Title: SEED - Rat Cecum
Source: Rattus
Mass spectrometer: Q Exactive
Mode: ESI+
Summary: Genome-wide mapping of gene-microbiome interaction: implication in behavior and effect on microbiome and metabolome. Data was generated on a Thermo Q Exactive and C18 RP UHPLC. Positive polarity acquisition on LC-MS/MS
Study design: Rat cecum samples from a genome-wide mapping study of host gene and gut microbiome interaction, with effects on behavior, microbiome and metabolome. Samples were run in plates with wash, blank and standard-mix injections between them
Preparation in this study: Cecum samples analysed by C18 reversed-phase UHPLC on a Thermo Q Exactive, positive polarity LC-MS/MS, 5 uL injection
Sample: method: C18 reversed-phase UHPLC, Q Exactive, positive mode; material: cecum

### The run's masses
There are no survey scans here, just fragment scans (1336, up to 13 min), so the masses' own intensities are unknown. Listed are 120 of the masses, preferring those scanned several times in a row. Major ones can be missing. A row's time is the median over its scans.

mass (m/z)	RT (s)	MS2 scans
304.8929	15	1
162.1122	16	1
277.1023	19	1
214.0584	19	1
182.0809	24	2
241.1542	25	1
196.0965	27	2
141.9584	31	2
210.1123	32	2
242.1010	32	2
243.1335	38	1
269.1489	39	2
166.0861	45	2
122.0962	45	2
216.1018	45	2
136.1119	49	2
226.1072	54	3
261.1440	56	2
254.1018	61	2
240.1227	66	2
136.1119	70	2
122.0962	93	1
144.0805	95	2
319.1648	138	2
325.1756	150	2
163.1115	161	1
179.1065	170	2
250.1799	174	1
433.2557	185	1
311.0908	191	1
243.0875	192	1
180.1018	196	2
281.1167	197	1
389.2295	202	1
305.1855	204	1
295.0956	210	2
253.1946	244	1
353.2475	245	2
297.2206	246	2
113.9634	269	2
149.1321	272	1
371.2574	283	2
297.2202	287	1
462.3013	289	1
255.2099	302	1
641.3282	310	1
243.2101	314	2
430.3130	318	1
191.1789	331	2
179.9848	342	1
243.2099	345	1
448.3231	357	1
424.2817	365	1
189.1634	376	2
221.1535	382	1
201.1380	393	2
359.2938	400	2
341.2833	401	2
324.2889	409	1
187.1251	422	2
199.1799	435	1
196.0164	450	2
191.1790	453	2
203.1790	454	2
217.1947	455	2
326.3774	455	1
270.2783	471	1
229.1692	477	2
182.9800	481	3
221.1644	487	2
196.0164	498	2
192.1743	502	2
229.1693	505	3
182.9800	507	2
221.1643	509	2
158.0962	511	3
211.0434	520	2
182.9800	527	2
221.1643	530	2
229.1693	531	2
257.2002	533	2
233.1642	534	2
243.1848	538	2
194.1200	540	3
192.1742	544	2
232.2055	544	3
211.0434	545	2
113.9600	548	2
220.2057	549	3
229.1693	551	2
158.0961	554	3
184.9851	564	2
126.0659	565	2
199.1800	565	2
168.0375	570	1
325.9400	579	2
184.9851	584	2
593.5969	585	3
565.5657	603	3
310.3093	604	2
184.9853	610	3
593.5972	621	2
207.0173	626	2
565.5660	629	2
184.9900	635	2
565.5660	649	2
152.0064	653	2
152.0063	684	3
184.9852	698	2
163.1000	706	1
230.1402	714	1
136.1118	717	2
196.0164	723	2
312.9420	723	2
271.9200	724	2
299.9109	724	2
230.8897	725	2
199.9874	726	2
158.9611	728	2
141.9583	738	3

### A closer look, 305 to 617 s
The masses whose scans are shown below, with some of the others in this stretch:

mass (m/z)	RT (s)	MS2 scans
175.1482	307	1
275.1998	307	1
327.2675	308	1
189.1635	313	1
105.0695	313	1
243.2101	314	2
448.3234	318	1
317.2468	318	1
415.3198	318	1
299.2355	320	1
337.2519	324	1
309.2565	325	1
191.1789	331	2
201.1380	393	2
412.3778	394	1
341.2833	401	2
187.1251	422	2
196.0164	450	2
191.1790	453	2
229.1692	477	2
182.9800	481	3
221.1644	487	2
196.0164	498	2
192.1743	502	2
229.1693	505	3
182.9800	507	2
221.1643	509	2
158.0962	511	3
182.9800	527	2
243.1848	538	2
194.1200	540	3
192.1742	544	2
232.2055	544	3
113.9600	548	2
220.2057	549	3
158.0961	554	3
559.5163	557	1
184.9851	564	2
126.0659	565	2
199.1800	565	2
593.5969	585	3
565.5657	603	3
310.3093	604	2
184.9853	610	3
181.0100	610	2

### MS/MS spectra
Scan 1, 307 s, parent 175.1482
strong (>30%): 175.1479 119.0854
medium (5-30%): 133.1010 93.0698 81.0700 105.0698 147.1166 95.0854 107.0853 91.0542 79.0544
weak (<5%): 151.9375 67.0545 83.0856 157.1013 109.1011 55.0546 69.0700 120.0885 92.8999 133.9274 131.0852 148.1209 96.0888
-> Composition C13H19+; not identified further. Estimated probability 1.00.
Fragment ions: 175.1479: precursor; 147.1166: C11H15+ (C2H4 lost); 133.1010: C10H13+ (C3H6 lost); 119.0854: C9H11+ (C4H8 lost); 109.1011: C8H13+ (C5H6 lost); 107.0853: C8H11+ (C5H8 lost); 105.0698: C8H9+ (C5H10 lost); 95.0854: C7H11+ (C6H8 lost); 93.0698: C7H9+ (C6H10 lost); 91.0542: C7H7+ (C6H12 lost); 83.0856: C6H11+ (C7H8 lost); 81.0700: C6H9+ (C7H10 lost); 79.0544: C6H7+ (C7H12 lost); 69.0700: C5H9+; 67.0545: C5H7+; 55.0546: C4H7+

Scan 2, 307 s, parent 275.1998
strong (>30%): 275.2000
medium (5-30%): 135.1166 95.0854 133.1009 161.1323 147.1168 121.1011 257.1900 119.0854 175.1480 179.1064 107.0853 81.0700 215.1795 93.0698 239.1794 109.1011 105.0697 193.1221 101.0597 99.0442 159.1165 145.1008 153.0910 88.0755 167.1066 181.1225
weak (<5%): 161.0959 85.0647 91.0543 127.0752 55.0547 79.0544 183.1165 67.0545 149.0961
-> Composition C18H27O2+; not identified further. Estimated probability 1.00.
Fragment ions: 275.2000: precursor; 257.1900: C18H25O+ (H2O lost); 239.1794: C18H23+ (2 H2O lost); 215.1795: C16H23+ (C2H4O2 lost); 193.1221: C12H17O2+ (C6H10 lost); 181.1225: C11H17O2+ (C7H10 lost); 179.1064: C11H15O2+ (C7H12 lost); 175.1480: C13H19+; 167.1066: C10H15O2+; 161.1323: C12H17+; 161.0959: C11H13O+; 159.1165: C12H15+; 153.0910: C9H13O2+; 149.0961: C10H13O+; 147.1168: C11H15+; 145.1008: C11H13+; 135.1166: C10H15+; 133.1009: C10H13+; 127.0752: C7H11O2+; 121.1011: C9H13+; 119.0854: C9H11+; 109.1011: C8H13+; 107.0853: C8H11+; 105.0697: C8H9+; 101.0597: C5H9O2+; 99.0442: C5H7O2+; 95.0854: C7H11+; 93.0698: C7H9+; 91.0543: C7H7+; 85.0647: C5H9O+; 81.0700: C6H9+; 79.0544: C6H7+; 67.0545: C5H7+; 55.0547: C4H7+

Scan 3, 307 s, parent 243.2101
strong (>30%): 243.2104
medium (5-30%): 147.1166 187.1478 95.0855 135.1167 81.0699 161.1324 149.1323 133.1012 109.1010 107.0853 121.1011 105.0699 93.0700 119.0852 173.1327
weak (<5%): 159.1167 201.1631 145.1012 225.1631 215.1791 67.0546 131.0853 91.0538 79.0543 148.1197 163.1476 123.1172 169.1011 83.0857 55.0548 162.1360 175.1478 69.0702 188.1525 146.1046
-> Composition C18H27+; not identified further. Estimated probability 1.00.
Fragment ions: 243.2104: precursor; 215.1791: C16H23+ (C2H4 lost); 201.1631: C15H21+ (C3H6 lost); 187.1478: C14H19+ (C4H8 lost); 175.1478: C13H19+ (C5H8 lost); 173.1327: C13H17+ (C5H10 lost); 163.1476: C12H19+ (C6H8 lost); 161.1324: C12H17+ (C6H10 lost); 159.1167: C12H15+ (C6H12 lost); 149.1323: C11H17+ (C7H10 lost); 147.1166: C11H15+ (C7H12 lost); 145.1012: C11H13+ (C7H14 lost); 135.1167: C10H15+; 133.1012: C10H13+; 131.0853: C10H11+; 123.1172: C9H15+; 121.1011: C9H13+; 119.0852: C9H11+; 109.1010: C8H13+; 107.0853: C8H11+; 105.0699: C8H9+; 95.0855: C7H11+; 93.0700: C7H9+; 91.0538: C7H7+; 83.0857: C6H11+; 81.0699: C6H9+; 79.0543: C6H7+; 69.0702: C5H9+; 67.0546: C5H7+; 55.0548: C4H7+

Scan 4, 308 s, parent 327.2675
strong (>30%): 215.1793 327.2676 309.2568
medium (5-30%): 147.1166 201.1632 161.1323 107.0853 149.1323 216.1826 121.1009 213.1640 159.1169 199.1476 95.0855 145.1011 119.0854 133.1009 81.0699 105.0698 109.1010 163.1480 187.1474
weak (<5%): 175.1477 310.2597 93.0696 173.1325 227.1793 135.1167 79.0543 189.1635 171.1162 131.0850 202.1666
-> Composition C23H35O+; not identified further. Estimated probability 1.00.
Fragment ions: 327.2676: precursor; 309.2568: C23H33+ (H2O lost); 215.1793: C16H23+; 213.1640: C16H21+; 201.1632: C15H21+; 199.1476: C15H19+; 187.1474: C14H19+; 175.1477: C13H19+; 163.1480: C12H19+; 161.1323: C12H17+; 159.1169: C12H15+; 149.1323: C11H17+; 147.1166: C11H15+; 145.1011: C11H13+; 133.1009: C10H13+; 121.1009: C9H13+; 119.0854: C9H11+; 109.1010: C8H13+; 107.0853: C8H11+; 105.0698: C8H9+; 95.0855: C7H11+; 93.0696: C7H9+; 81.0699: C6H9+
Possible structures for C23H34O [M+H]+ (probability): C=C1C=CCC23CCC4C(CCC5CC(O)CCC54C)C2CCC13, p=0.07; C#CC(C)C1CCC2C3CC=C4CC(O)CCC4(C)C3CCC12C, p=0.06; CC1CC(O)CC2CCC3=C4CCC5CCCCC5C4=CCC3C12, p=0.03; other, p=0.84

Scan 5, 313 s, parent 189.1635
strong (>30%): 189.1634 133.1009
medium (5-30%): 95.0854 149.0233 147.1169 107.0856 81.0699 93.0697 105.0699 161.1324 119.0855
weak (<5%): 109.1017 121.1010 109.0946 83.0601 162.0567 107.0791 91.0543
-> Composition C14H21+; not identified further. Estimated probability 1.00.
Fragment ions: 189.1634: precursor; 161.1324: C12H17+ (C2H4 lost); 147.1169: C11H15+ (C3H6 lost); 133.1009: C10H13+ (C4H8 lost); 121.1010: C9H13+ (C5H8 lost); 119.0855: C9H11+ (C5H10 lost); 109.1017: C8H13+ (C6H8 lost); 107.0856: C8H11+ (C6H10 lost); 105.0699: C8H9+ (C6H12 lost); 95.0854: C7H11+ (C7H10 lost); 93.0697: C7H9+ (C7H12 lost); 91.0543: C7H7+ (C7H14 lost); 81.0699: C6H9+

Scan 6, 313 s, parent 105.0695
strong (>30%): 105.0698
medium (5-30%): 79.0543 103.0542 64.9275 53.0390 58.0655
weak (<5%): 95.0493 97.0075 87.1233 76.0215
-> Composition C8H9+; not identified further.

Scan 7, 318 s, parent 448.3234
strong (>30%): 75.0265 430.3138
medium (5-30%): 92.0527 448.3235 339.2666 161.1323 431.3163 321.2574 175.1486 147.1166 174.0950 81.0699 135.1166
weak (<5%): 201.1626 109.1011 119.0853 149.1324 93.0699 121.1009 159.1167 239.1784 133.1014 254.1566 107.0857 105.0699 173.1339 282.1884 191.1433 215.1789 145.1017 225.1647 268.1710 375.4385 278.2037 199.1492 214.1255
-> Level 3: related to the [M+H-H2O]+ ion of Met-HDCA, CSCCC(NC(=O)CCC(C)C1CCC2C3CC(O)C4CC(O)CCC4(C)C3CCC12C)C(=O)O, with -C2H2O2 (-58.0055 Da). That gives C27H46NO2S+. Treat the relationship as a lead only.
Fragment ions: 448.3235: precursor; 430.3138: C27H44NOS+ (H2O lost); 339.2666: C24H35O+; 321.2574: C24H33+; 239.1784: C18H23+; 215.1789: C16H23+; 201.1626: C15H21+; 175.1486: C13H19+; 174.0950: C8H16NOS+; 161.1323: C12H17+; 159.1167: C12H15+; 149.1324: C11H17+; 147.1166: C11H15+; 145.1017: C11H13+; 135.1166: C10H15+; 133.1014: C10H13+; 121.1009: C9H13+; 119.0853: C9H11+; 109.1011: C8H13+; 107.0857: C8H11+; 105.0699: C8H9+; 93.0699: C7H9+; 92.0527: C3H10NS+; 81.0699: C6H9+; 75.0265: C3H7S+

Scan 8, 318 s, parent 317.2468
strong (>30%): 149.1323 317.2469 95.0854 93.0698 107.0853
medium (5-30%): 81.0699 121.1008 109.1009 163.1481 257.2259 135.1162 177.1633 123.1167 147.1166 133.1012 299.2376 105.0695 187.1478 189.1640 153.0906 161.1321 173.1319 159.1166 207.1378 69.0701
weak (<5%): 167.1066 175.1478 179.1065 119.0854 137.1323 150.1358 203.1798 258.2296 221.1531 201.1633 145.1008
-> Composition C21H33O2+; not identified further. Estimated probability 1.00.
Fragment ions: 317.2469: precursor; 299.2376: C21H31O+ (H2O lost); 257.2259: C19H29+ (C2H4O2 lost); 207.1378: C13H19O2+; 189.1640: C14H21+; 187.1478: C14H19+; 179.1065: C11H15O2+; 177.1633: C13H21+; 175.1478: C13H19+; 173.1319: C13H17+; 167.1066: C10H15O2+; 163.1481: C12H19+; 161.1321: C12H17+; 159.1166: C12H15+; 153.0906: C9H13O2+; 149.1323: C11H17+; 147.1166: C11H15+; 137.1323: C10H17+; 135.1162: C10H15+; 133.1012: C10H13+; 123.1167: C9H15+; 121.1008: C9H13+; 119.0854: C9H11+; 109.1009: C8H13+; 107.0853: C8H11+; 105.0695: C8H9+; 95.0854: C7H11+; 93.0698: C7H9+; 81.0699: C6H9+; 69.0701: C5H9+

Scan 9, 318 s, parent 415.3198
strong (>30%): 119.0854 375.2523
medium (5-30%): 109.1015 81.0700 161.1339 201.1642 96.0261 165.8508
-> Composition C27H43O3+; not identified further. Estimated probability 0.93.
Fragment ions: 201.1642: C15H21+; 119.0854: C9H11+; 109.1015: C8H13+; 81.0700: C6H9+
Possible structures for C27H42O3 [M+H]+ (probability): 25-hydroxy-24-oxocalciol, C=C1CCC(O)CC1=CC=C1CCCC2(C)C1CCC2C(C)CCC(=O)C(C)(C)O, p=0.14; Variecoacetal A, C=C(C)C1CCC2(C)CCC3(C)CC4C(C)CC5(OC)OC(OC)C(=CCC3C12)C45, p=0.08; CC(C)CCCC(C(=O)O)C1CCC2C3CCC4CC(=O)C=CC4(C)C3CCC12C, p=0.03; other, p=0.75

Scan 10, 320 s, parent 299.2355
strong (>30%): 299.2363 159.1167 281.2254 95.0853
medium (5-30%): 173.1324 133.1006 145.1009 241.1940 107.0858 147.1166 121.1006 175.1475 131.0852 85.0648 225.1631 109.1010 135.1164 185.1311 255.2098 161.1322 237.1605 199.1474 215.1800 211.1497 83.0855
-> Composition C21H31O+; not identified further. Estimated probability 1.00.
Fragment ions: 299.2363: precursor; 281.2254: C21H29+ (H2O lost); 255.2098: C19H27+ (C2H4O lost); 241.1940: C18H25+ (C3H6O lost); 225.1631: C17H21+ (C4H10O lost); 215.1800: C16H23+ (C5H8O lost); 199.1474: C15H19+; 175.1475: C13H19+; 173.1324: C13H17+; 161.1322: C12H17+; 159.1167: C12H15+; 147.1166: C11H15+; 145.1009: C11H13+; 135.1164: C10H15+; 133.1006: C10H13+; 131.0852: C10H11+; 121.1006: C9H13+; 109.1010: C8H13+; 107.0858: C8H11+; 95.0853: C7H11+; 85.0648: C5H9O+; 83.0855: C6H11+

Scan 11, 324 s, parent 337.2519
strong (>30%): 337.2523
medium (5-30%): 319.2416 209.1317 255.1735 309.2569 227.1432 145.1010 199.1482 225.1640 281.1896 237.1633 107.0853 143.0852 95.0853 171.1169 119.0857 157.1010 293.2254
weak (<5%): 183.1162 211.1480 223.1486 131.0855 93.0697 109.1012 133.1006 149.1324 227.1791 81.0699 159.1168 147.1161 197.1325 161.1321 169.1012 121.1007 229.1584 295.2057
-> Composition C24H33O+; not identified further. Estimated probability 0.90.
Fragment ions: 337.2523: precursor; 319.2416: C24H31+ (H2O lost); 309.2569: C23H33+ (CO lost); 295.2057: C21H27O+ (C3H6 lost); 293.2254: C22H29+ (C2H4O lost); 281.1896: C20H25O+ (C4H8 lost); 255.1735: C18H23O+ (C6H10 lost); 237.1633: C18H21+; 229.1584: C16H21O+; 227.1791: C17H23+; 227.1432: C16H19O+; 225.1640: C17H21+; 223.1486: C17H19+; 211.1480: C16H19+; 209.1317: C16H17+; 199.1482: C15H19+; 197.1325: C15H17+; 183.1162: C14H15+; 171.1169: C13H15+; 169.1012: C13H13+; 161.1321: C12H17+; 159.1168: C12H15+; 157.1010: C12H13+; 149.1324: C11H17+; 147.1161: C11H15+; 145.1010: C11H13+; 143.0852: C11H11+; 133.1006: C10H13+; 131.0855: C10H11+; 121.1007: C9H13+; 119.0857: C9H11+; 109.1012: C8H13+; 107.0853: C8H11+; 95.0853: C7H11+; 93.0697: C7H9+; 81.0699: C6H9+

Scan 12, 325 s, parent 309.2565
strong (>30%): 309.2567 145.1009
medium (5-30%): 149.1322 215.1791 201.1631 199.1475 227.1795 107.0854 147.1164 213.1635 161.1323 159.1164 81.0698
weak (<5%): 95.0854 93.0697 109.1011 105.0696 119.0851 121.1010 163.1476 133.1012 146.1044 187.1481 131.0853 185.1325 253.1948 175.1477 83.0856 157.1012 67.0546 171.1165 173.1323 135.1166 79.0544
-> Composition C23H33+; not identified further. Possibly formed in the source. Estimated probability 0.98.
Fragment ions: 309.2567: precursor; 227.1795: C17H23+ (C6H10 lost); 215.1791: C16H23+ (C7H10 lost); 213.1635: C16H21+ (C7H12 lost); 201.1631: C15H21+; 199.1475: C15H19+; 187.1481: C14H19+; 185.1325: C14H17+; 163.1476: C12H19+; 161.1323: C12H17+; 159.1164: C12H15+; 149.1322: C11H17+; 147.1164: C11H15+; 145.1009: C11H13+; 133.1012: C10H13+; 131.0853: C10H11+; 121.1010: C9H13+; 119.0851: C9H11+; 109.1011: C8H13+; 107.0854: C8H11+; 105.0696: C8H9+; 95.0854: C7H11+; 93.0697: C7H9+; 81.0698: C6H9+

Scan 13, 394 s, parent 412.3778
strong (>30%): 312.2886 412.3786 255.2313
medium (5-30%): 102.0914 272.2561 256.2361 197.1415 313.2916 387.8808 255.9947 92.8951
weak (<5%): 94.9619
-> Likely formula C25H49NO3 ([M+H]+, ion C25H50NO3+). Estimated probability 0.88.
Fragment ions: 412.3786: precursor; 312.2886: C19H38NO2+; 255.2313: C16H31O2+; 102.0914: C5H12NO+
Possible structures for C25H49NO3 [M+H]+ (probability): CCCCCCCCCCCCCC(=O)OCCN1C(C)(C)CC(O)CC1(C)C (in silico), p=0.18; other, p=0.82

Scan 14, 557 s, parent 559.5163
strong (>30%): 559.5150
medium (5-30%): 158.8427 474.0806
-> Composition C34H68N2NaO2+; not identified further. Another ion of the same compound would help confirm this.

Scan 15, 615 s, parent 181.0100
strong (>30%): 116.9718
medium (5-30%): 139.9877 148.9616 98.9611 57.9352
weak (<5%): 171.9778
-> Likely inorganic or metal-containing ion. Estimated probability 0.80.

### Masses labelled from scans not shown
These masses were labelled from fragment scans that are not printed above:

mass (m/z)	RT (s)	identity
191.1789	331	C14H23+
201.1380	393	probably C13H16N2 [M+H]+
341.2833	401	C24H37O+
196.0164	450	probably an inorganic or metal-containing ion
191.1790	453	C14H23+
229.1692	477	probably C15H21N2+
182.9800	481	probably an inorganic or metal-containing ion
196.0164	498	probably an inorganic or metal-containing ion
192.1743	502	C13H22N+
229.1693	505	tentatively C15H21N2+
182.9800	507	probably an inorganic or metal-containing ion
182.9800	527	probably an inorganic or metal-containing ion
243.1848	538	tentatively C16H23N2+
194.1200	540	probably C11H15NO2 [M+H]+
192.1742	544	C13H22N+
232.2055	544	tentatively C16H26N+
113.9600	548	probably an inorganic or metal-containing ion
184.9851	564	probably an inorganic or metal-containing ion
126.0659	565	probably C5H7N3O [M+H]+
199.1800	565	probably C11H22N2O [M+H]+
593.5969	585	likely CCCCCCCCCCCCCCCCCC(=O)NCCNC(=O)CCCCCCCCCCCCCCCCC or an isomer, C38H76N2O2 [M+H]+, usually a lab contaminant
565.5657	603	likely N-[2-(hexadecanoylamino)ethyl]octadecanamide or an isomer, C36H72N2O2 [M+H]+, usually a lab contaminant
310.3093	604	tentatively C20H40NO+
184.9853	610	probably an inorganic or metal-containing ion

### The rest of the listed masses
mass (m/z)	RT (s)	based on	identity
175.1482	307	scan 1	C13H19+
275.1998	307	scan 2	C18H27O2+
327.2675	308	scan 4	C23H35O+
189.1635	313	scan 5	C14H21+
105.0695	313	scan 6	probably C8H9+
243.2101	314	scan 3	C18H27+
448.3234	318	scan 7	C27H46NO2S+
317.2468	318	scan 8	C21H33O2+
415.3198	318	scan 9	C27H43O3+
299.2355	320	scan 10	C21H31O+
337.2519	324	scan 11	C24H33O+
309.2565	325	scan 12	probably C23H33+
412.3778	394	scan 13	probably C25H49NO3 [M+H]+
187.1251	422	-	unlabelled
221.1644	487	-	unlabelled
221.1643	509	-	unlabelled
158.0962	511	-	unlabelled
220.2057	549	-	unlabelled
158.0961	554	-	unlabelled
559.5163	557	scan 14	probably C34H68N2NaO2+
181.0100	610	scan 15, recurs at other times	probably an inorganic or metal-containing ion (perhaps background, or a peak's tail)